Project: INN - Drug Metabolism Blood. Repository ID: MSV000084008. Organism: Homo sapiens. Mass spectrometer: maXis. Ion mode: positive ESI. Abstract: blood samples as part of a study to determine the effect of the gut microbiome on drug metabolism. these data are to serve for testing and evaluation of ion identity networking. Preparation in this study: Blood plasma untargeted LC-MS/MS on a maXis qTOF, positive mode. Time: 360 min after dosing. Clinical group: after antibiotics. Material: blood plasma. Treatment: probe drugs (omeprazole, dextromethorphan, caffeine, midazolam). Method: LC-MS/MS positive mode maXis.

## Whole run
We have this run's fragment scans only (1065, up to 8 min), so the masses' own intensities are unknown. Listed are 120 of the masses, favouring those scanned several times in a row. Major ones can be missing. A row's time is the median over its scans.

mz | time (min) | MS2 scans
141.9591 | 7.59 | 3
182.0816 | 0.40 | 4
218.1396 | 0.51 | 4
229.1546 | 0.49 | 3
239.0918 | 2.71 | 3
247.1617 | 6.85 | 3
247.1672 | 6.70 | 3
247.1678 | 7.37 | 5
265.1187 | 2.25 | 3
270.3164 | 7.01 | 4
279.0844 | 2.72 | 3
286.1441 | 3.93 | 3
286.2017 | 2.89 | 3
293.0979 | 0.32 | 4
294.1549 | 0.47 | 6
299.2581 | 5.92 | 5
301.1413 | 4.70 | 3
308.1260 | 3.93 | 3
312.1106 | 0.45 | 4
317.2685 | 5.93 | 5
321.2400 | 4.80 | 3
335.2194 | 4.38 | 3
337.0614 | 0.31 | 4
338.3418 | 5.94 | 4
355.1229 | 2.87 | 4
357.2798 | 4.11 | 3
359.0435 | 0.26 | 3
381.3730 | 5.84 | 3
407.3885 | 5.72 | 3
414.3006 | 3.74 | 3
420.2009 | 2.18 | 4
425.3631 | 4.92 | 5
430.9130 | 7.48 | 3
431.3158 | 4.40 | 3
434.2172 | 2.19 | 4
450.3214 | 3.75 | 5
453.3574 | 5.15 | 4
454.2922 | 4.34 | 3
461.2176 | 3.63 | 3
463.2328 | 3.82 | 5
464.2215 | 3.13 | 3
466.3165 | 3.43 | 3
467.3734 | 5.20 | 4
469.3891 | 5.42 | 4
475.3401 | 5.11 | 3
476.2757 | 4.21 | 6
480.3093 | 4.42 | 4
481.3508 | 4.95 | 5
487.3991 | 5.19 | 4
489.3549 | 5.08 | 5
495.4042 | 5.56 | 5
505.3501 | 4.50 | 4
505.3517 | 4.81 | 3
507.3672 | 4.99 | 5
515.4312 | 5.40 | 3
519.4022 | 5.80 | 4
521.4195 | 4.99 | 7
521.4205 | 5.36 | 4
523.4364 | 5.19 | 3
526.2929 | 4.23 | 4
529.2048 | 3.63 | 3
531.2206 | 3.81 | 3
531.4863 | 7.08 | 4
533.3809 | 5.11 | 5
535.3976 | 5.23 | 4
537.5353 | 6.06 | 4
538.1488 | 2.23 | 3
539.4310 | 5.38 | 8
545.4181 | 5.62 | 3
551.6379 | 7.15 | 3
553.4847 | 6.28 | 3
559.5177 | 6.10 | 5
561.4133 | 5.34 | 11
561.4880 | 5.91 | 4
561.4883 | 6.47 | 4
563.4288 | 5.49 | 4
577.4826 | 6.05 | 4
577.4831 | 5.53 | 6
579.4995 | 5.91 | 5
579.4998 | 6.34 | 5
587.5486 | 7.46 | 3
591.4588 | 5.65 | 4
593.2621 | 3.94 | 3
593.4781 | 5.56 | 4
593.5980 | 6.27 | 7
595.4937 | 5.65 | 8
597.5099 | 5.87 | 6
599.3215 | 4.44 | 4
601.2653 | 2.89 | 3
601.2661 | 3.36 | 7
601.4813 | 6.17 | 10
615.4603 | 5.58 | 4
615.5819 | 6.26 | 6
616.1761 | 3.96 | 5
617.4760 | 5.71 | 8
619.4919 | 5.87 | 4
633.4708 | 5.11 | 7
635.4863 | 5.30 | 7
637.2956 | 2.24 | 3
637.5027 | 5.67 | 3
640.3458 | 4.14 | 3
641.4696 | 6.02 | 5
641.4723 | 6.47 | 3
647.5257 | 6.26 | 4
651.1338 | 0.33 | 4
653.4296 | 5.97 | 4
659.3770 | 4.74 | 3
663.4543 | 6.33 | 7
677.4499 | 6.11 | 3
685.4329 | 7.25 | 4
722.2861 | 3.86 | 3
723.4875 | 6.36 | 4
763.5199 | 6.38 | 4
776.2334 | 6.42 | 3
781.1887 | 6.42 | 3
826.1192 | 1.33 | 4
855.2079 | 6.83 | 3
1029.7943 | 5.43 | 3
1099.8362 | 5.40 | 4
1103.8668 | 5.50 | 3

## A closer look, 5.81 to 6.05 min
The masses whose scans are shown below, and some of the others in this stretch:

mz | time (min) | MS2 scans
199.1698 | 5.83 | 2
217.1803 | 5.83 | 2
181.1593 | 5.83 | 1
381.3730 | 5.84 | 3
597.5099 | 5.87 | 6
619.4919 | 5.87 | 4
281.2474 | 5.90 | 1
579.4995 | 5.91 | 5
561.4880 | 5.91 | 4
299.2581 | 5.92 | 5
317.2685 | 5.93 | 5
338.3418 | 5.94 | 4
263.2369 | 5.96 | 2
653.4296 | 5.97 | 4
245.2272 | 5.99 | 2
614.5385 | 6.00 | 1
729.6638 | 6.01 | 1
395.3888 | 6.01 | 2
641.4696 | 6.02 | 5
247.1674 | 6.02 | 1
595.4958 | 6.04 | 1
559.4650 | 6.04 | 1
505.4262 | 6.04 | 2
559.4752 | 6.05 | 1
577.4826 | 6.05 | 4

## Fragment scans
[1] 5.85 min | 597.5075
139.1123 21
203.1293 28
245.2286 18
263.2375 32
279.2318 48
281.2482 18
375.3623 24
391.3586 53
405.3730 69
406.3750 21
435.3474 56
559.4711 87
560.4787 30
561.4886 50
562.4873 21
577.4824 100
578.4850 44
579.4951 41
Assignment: Ion formula probably C36H69O6+. A better scan would help confirm this.
Peak formulas, by exact mass: 139.1123: C9H15O+; 203.1293: C10H19O4+; 245.2286: C18H29+; 263.2375: C18H31O+; 279.2318: C18H31O2+; 281.2482: C18H33O2+; 375.3623: C26H47O+; 391.3586: C26H47O2+; 405.3730: C27H49O2+; 561.4886: C36H65O4+ (2 H2O lost); 579.4951: C36H67O5+ (H2O lost)

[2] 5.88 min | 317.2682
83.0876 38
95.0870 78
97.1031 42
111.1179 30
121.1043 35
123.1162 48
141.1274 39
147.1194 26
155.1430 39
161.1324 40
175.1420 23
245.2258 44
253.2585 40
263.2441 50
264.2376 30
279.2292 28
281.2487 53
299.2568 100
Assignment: Composition C18H37O4+; not identified further.
Peak formulas, by exact mass: 95.0870: C7H11+; 111.1179: C8H15+; 123.1162: C9H15+; 141.1274: C9H17O+; 155.1430: C10H19O+; 161.1324: C12H17+; 245.2258: C18H29+; 281.2487: C18H33O2+ (2 H2O lost); 299.2568: C18H35O3+ (H2O lost)

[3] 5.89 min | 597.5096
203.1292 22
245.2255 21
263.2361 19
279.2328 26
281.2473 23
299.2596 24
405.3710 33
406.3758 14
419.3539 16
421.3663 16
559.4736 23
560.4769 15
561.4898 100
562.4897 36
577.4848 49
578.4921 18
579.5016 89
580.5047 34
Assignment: Ion C36H69O6+, likely [M+H]+ of C36H68O6; structure open.
Peak formulas, by exact mass: 203.1292: C10H19O4+; 245.2255: C18H29+; 263.2361: C18H31O+; 279.2328: C18H31O2+; 281.2473: C18H33O2+; 299.2596: C18H35O3+; 405.3710: C27H49O2+; 421.3663: C27H49O3+; 561.4898: C36H65O4+ (2 H2O lost); 579.5016: C36H67O5+ (H2O lost)

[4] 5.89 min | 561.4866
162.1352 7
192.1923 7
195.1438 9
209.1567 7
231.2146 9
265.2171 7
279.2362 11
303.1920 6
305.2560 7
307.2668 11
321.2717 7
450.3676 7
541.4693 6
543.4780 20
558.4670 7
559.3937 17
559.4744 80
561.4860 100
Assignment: Appears at about the same time as scan 3, and together they fit one molecule, C36H68O6, as [M+H]+ there and [M+H-2H2O]+ here. That would make the ion C36H65O4+.

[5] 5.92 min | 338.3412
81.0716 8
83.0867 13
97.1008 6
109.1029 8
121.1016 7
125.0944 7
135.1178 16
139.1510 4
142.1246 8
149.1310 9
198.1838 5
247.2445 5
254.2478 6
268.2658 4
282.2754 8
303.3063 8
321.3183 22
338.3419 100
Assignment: A weak lead: FA 22:1 amide, C22H43NO, [M+H]+.
Peak formulas, by exact mass: 81.0716: C6H9+; 83.0867: C6H11+; 97.1008: C7H13+; 109.1029: C8H13+; 121.1016: C9H13+; 125.0944: C8H13O+; 135.1178: C10H15+; 149.1310: C11H17+; 198.1838: C12H24NO+; 254.2478: C16H32NO+ (C6H12 lost); 268.2658: C17H34NO+ (C5H10 lost); 303.3063: C22H39+ (H2O + NH3 lost); 321.3183: C22H41O+ (NH3 lost); 338.3419: C22H44NO+ (precursor)

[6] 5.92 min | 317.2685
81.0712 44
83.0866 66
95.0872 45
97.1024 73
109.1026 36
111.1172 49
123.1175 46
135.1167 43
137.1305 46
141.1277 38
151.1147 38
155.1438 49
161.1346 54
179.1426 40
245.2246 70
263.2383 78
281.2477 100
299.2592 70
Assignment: Composition C18H37O4+; not identified further.
Peak formulas, by exact mass: 81.0712: C6H9+; 83.0866: C6H11+; 95.0872: C7H11+; 97.1024: C7H13+; 109.1026: C8H13+; 111.1172: C8H15+; 123.1175: C9H15+; 135.1167: C10H15+; 141.1277: C9H17O+; 155.1438: C10H19O+; 245.2246: C18H29+; 263.2383: C18H31O+ (3 H2O lost); 281.2477: C18H33O2+ (2 H2O lost); 299.2592: C18H35O3+ (H2O lost)

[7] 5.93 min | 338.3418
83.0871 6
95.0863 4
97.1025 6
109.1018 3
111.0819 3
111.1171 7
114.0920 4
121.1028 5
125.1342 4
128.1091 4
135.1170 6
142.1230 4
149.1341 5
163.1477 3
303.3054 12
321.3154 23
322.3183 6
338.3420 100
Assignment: C22H43NO, seen as [M+H]+: FA 22:1 amide.
Peak formulas, by exact mass: 83.0871: C6H11+; 95.0863: C7H11+; 97.1025: C7H13+; 109.1018: C8H13+; 111.0819: C7H11O+; 111.1171: C8H15+; 114.0920: C6H12NO+; 121.1028: C9H13+; 125.1342: C9H17+; 135.1170: C10H15+; 142.1230: C8H16NO+; 149.1341: C11H17+; 163.1477: C12H19+; 303.3054: C22H39+ (H2O + NH3 lost); 321.3154: C22H41O+ (NH3 lost); 338.3420: C22H44NO+ (precursor)

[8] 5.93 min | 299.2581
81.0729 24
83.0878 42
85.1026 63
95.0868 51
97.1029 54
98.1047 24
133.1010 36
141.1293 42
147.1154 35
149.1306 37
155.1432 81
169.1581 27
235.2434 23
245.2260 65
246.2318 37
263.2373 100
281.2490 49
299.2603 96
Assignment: Composition C18H35O3+; not identified further.
Peak formulas, by exact mass: 85.1026: C6H13+; 95.0868: C7H11+; 97.1029: C7H13+; 133.1010: C10H13+; 141.1293: C9H17O+; 147.1154: C11H15+; 149.1306: C11H17+; 155.1432: C10H19O+; 169.1581: C11H21O+; 235.2434: C17H31+ (CH2O2 + H2O lost); 245.2260: C18H29+ (3 H2O lost); 263.2373: C18H31O+ (2 H2O lost); 281.2490: C18H33O2+ (H2O lost); 299.2603: C18H35O3+ (precursor)

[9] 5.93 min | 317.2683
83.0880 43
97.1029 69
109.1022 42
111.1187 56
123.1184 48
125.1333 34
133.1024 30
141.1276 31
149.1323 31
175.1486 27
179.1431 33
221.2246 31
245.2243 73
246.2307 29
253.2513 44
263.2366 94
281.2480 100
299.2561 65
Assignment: Composition C18H37O4+; not identified further. Class: Fatty Acyls.
Peak formulas, by exact mass: 97.1029: C7H13+; 109.1022: C8H13+; 111.1187: C8H15+; 123.1184: C9H15+; 125.1333: C9H17+; 133.1024: C10H13+; 141.1276: C9H17O+; 149.1323: C11H17+; 221.2246: C16H29+; 245.2243: C18H29+; 253.2513: C17H33O+ (CH2O2 + H2O lost); 263.2366: C18H31O+ (3 H2O lost); 281.2480: C18H33O2+ (2 H2O lost); 299.2561: C18H35O3+ (H2O lost)

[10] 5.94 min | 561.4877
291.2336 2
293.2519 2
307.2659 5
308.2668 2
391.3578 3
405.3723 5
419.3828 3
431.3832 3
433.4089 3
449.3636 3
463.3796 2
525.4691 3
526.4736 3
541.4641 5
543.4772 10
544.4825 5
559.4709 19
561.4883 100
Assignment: Elutes with scan 3, and together they fit one molecule, C36H68O6, as [M+H]+ there and [M+H-2H2O]+ here. That would make the ion C36H65O4+.
Peak formulas, by exact mass: 291.2336: C19H31O2+; 307.2659: C20H35O2+; 391.3578: C26H47O2+; 405.3723: C27H49O2+; 433.4089: C29H53O2+; 449.3636: C28H49O4+; 463.3796: C29H51O4+ (C7H14 lost); 525.4691: C36H61O2+ (2 H2O lost); 543.4772: C36H63O3+ (H2O lost); 561.4883: C36H65O4+ (precursor)

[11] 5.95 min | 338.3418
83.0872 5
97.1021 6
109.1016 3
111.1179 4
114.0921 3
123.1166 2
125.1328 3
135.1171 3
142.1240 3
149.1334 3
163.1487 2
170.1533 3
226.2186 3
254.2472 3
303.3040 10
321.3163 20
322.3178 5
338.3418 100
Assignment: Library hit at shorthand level: FA 22:1 amide | C22H43NO | [M+H]+. The chain is known only by its carbons and double bonds.
Peak formulas, by exact mass: 83.0872: C6H11+; 97.1021: C7H13+; 109.1016: C8H13+; 111.1179: C8H15+; 114.0921: C6H12NO+; 123.1166: C9H15+; 125.1328: C9H17+; 135.1171: C10H15+; 142.1240: C8H16NO+; 149.1334: C11H17+; 163.1487: C12H19+; 170.1533: C10H20NO+; 226.2186: C14H28NO+; 254.2472: C16H32NO+ (C6H12 lost); 303.3040: C22H39+ (H2O + NH3 lost); 321.3163: C22H41O+ (NH3 lost); 338.3418: C22H44NO+ (precursor)

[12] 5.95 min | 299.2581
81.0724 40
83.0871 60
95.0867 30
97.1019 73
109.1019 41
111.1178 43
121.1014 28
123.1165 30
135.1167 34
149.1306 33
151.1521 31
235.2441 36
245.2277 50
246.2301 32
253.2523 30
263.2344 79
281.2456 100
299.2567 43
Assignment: Composition C18H35O3+; not identified further.
Peak formulas, by exact mass: 83.0871: C6H11+; 95.0867: C7H11+; 97.1019: C7H13+; 109.1019: C8H13+; 111.1178: C8H15+; 121.1014: C9H13+; 123.1165: C9H15+; 135.1167: C10H15+; 235.2441: C17H31+ (CH2O2 + H2O lost); 245.2277: C18H29+ (3 H2O lost); 253.2523: C17H33O+ (CH2O2 lost); 263.2344: C18H31O+ (2 H2O lost); 281.2456: C18H33O2+ (H2O lost); 299.2567: C18H35O3+ (precursor)

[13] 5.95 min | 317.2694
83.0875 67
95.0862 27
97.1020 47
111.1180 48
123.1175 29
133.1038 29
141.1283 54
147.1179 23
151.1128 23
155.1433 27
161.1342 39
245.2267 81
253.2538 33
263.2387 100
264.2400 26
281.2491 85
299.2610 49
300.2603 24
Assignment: Composition C18H37O4+; not identified further. Class: Fatty Acyls.
Peak formulas, by exact mass: 95.0862: C7H11+; 97.1020: C7H13+; 111.1180: C8H15+; 123.1175: C9H15+; 141.1283: C9H17O+; 147.1179: C11H15+; 151.1128: C10H15O+; 155.1433: C10H19O+; 161.1342: C12H17+; 245.2267: C18H29+; 253.2538: C17H33O+ (CH2O2 + H2O lost); 263.2387: C18H31O+ (3 H2O lost); 281.2491: C18H33O2+ (2 H2O lost); 299.2610: C18H35O3+ (H2O lost)

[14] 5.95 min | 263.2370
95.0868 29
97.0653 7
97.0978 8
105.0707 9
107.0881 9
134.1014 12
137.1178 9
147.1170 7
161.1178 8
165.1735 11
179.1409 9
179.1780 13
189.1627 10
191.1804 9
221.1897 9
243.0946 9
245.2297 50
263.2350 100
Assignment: Ion formula probably C18H31O+. May be an in-source fragment.

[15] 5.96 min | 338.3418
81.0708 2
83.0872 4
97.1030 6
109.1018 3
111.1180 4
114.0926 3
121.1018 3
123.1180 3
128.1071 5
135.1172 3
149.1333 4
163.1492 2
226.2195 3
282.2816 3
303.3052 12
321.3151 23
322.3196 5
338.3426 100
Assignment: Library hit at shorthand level: FA 22:1 amide | C22H43NO | [M+H]+. The chain is known only by its carbons and double bonds.
Peak formulas, by exact mass: 81.0708: C6H9+; 83.0872: C6H11+; 97.1030: C7H13+; 109.1018: C8H13+; 111.1180: C8H15+; 114.0926: C6H12NO+; 121.1018: C9H13+; 123.1180: C9H15+; 128.1071: C7H14NO+; 135.1172: C10H15+; 149.1333: C11H17+; 163.1492: C12H19+; 282.2816: C18H36NO+ (C4H8 lost); 303.3052: C22H39+ (H2O + NH3 lost); 321.3151: C22H41O+ (NH3 lost); 338.3426: C22H44NO+ (precursor)

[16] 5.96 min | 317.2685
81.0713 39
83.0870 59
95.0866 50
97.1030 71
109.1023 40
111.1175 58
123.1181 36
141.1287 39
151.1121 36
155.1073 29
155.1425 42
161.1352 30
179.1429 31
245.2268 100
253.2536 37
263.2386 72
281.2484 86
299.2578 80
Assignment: Composition C18H37O4+; not identified further.
Peak formulas, by exact mass: 81.0713: C6H9+; 83.0870: C6H11+; 95.0866: C7H11+; 97.1030: C7H13+; 109.1023: C8H13+; 111.1175: C8H15+; 123.1181: C9H15+; 141.1287: C9H17O+; 151.1121: C10H15O+; 155.1073: C9H15O2+; 155.1425: C10H19O+; 245.2268: C18H29+; 253.2536: C17H33O+ (CH2O2 + H2O lost); 263.2386: C18H31O+ (3 H2O lost); 281.2484: C18H33O2+ (2 H2O lost); 299.2578: C18H35O3+ (H2O lost)

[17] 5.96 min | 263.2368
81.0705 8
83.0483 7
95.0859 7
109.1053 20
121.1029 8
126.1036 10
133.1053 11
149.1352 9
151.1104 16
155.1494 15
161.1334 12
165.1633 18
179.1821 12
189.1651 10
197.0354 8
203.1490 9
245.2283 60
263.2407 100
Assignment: By mass alone: 121.1029 C9H13+, 81.0705 C6H9+.

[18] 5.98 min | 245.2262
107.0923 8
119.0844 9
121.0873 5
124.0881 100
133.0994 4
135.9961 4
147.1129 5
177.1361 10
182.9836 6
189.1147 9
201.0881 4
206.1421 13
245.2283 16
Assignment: Composition C18H29+; not identified further. This ion alone may not settle the call. Much of the strong signal is not assigned to this ion.

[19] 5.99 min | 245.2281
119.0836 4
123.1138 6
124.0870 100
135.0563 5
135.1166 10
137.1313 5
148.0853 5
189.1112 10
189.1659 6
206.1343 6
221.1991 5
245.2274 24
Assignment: Ion formula probably C18H29+. This ion alone may not settle the call. Much of the strong signal is not assigned to this ion.

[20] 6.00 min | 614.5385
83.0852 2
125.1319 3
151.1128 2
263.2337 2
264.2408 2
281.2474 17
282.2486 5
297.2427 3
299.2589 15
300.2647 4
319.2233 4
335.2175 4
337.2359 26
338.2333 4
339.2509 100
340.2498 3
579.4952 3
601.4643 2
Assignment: Composition C36H72NO6+; not identified further. This ion alone may not settle the call. Much of the strong signal is not assigned to this ion.

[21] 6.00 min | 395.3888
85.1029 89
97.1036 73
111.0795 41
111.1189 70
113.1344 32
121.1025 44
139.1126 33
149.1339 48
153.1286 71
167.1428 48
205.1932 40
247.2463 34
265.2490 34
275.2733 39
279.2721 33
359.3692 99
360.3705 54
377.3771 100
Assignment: Ion formula probably C26H51O2+.
Peak formulas, by exact mass: 85.1029: C6H13+; 111.0795: C7H11O+; 113.1344: C8H17+; 121.1025: C9H13+; 139.1126: C9H15O+; 149.1339: C11H17+; 153.1286: C10H17O+; 167.1428: C11H19O+; 205.1932: C15H25+; 359.3692: C26H47+ (2 H2O lost); 377.3771: C26H49O+ (H2O lost)

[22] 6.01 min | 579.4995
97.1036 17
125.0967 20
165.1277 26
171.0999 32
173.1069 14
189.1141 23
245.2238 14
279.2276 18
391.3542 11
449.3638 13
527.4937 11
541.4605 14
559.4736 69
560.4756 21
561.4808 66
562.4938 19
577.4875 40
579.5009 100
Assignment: Elutes with scan 3, and together they fit one molecule, C36H68O6, as [M+H]+ there and [M+H-H2O]+ here. The ion is then C36H67O5+.

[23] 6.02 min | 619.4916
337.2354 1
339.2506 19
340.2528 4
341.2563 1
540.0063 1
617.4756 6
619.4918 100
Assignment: Appears at about the same time as scan 3, and together they fit one molecule, C36H68O6, as [M+H]+ there and [M+Na]+ here. That would make the ion C36H68NaO6+.

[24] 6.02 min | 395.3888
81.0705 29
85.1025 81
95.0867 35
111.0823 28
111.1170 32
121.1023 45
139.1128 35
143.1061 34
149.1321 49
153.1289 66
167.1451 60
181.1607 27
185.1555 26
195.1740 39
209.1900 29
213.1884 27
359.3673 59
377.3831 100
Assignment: Ion formula probably C26H51O2+.
Peak formulas, by exact mass: 81.0705: C6H9+; 85.1025: C6H13+; 95.0867: C7H11+; 111.0823: C7H11O+; 111.1170: C8H15+; 121.1023: C9H13+; 139.1128: C9H15O+; 143.1061: C8H15O2+; 149.1321: C11H17+; 153.1289: C10H17O+; 167.1451: C11H19O+; 181.1607: C12H21O+; 185.1555: C11H21O2+; 195.1740: C13H23O+; 209.1900: C14H25O+; 359.3673: C26H47+ (2 H2O lost)
Structure candidates for C26H52O3 [M+H-H2O]+, most likely first: 20-hydroxyhexacosanoic acid, CCCCCCC(O)CCCCCCCCCCCCCCCCCCC(=O)O 0.05; 9-hydroxyhexacosanoic acid, CCCCCCCCCCCCCCCCCC(O)CCCCCCCC(=O)O 0.03; 25-hydroxyhexacosanoic acid, CC(O)CCCCCCCCCCCCCCCCCCCCCCCC(=O)O 0.03; something else 0.89

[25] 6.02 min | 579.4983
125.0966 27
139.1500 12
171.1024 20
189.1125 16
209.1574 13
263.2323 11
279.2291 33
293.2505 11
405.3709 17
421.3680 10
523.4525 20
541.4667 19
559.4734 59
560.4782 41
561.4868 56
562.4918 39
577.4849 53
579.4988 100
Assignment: Elutes with scan 3, and the two masses fit one molecule, C36H68O6, as [M+H]+ there and [M+H-H2O]+ here. The ion is then C36H67O5+.
Peak formulas, by exact mass: 125.0966: C8H13O+; 139.1500: C10H19+; 171.1024: C9H15O3+; 189.1125: C9H17O4+; 279.2291: C18H31O2+; 293.2505: C19H33O2+; 405.3709: C27H49O2+; 421.3680: C27H49O3+; 561.4868: C36H65O4+ (H2O lost); 579.4988: C36H67O5+ (precursor)

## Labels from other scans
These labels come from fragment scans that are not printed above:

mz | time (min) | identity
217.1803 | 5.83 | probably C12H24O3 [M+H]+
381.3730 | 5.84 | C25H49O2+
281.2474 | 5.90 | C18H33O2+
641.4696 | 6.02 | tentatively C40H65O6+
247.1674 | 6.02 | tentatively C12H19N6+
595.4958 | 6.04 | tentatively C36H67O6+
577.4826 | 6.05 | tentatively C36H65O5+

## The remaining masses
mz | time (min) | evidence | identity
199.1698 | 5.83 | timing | probably [M+H-H2O]+ of the molecule that gives 217.1803 (C12H24O3)
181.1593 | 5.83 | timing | probably [M+H-2H2O]+ of the molecule that gives 217.1803 (C12H24O3)
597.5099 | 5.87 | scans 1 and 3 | probably C36H68O6 [M+H]+
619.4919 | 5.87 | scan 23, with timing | probably [M+Na]+ of the molecule that gives 597.5099 (C36H68O6)
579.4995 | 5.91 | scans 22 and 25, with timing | probably [M+H-H2O]+ of the molecule that gives 597.5099 (C36H68O6)
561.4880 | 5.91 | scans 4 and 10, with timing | probably [M+H-2H2O]+ of the molecule that gives 597.5099 (C36H68O6)
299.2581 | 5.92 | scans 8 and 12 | C18H35O3+
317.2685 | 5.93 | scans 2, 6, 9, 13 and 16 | C18H37O4+
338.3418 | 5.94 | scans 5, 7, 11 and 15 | putatively FA 22:1 amide, C22H43NO [M+H]+, usually a lab contaminant
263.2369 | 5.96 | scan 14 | tentatively C18H31O+
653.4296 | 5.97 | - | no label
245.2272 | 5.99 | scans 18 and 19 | probably C18H29+ (the spectrum may be mixed)
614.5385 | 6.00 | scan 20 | probably C36H72NO6+ (the spectrum may be mixed)
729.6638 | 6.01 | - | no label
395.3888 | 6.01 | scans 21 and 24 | tentatively C26H51O2+
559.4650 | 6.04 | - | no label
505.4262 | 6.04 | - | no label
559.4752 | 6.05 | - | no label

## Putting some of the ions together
- At 5.83 min, 3 masses probably come from one molecule, C12H24O3: 217.1803 [M+H]+, 199.1698 [M+H-H2O]+ and 181.1593 [M+H-2H2O]+.
- At 5.87 min, 4 masses probably come from one molecule, C36H68O6: 597.5099 [M+H]+, 619.4919 [M+Na]+, 579.4995 [M+H-H2O]+ and 561.4880 [M+H-2H2O]+.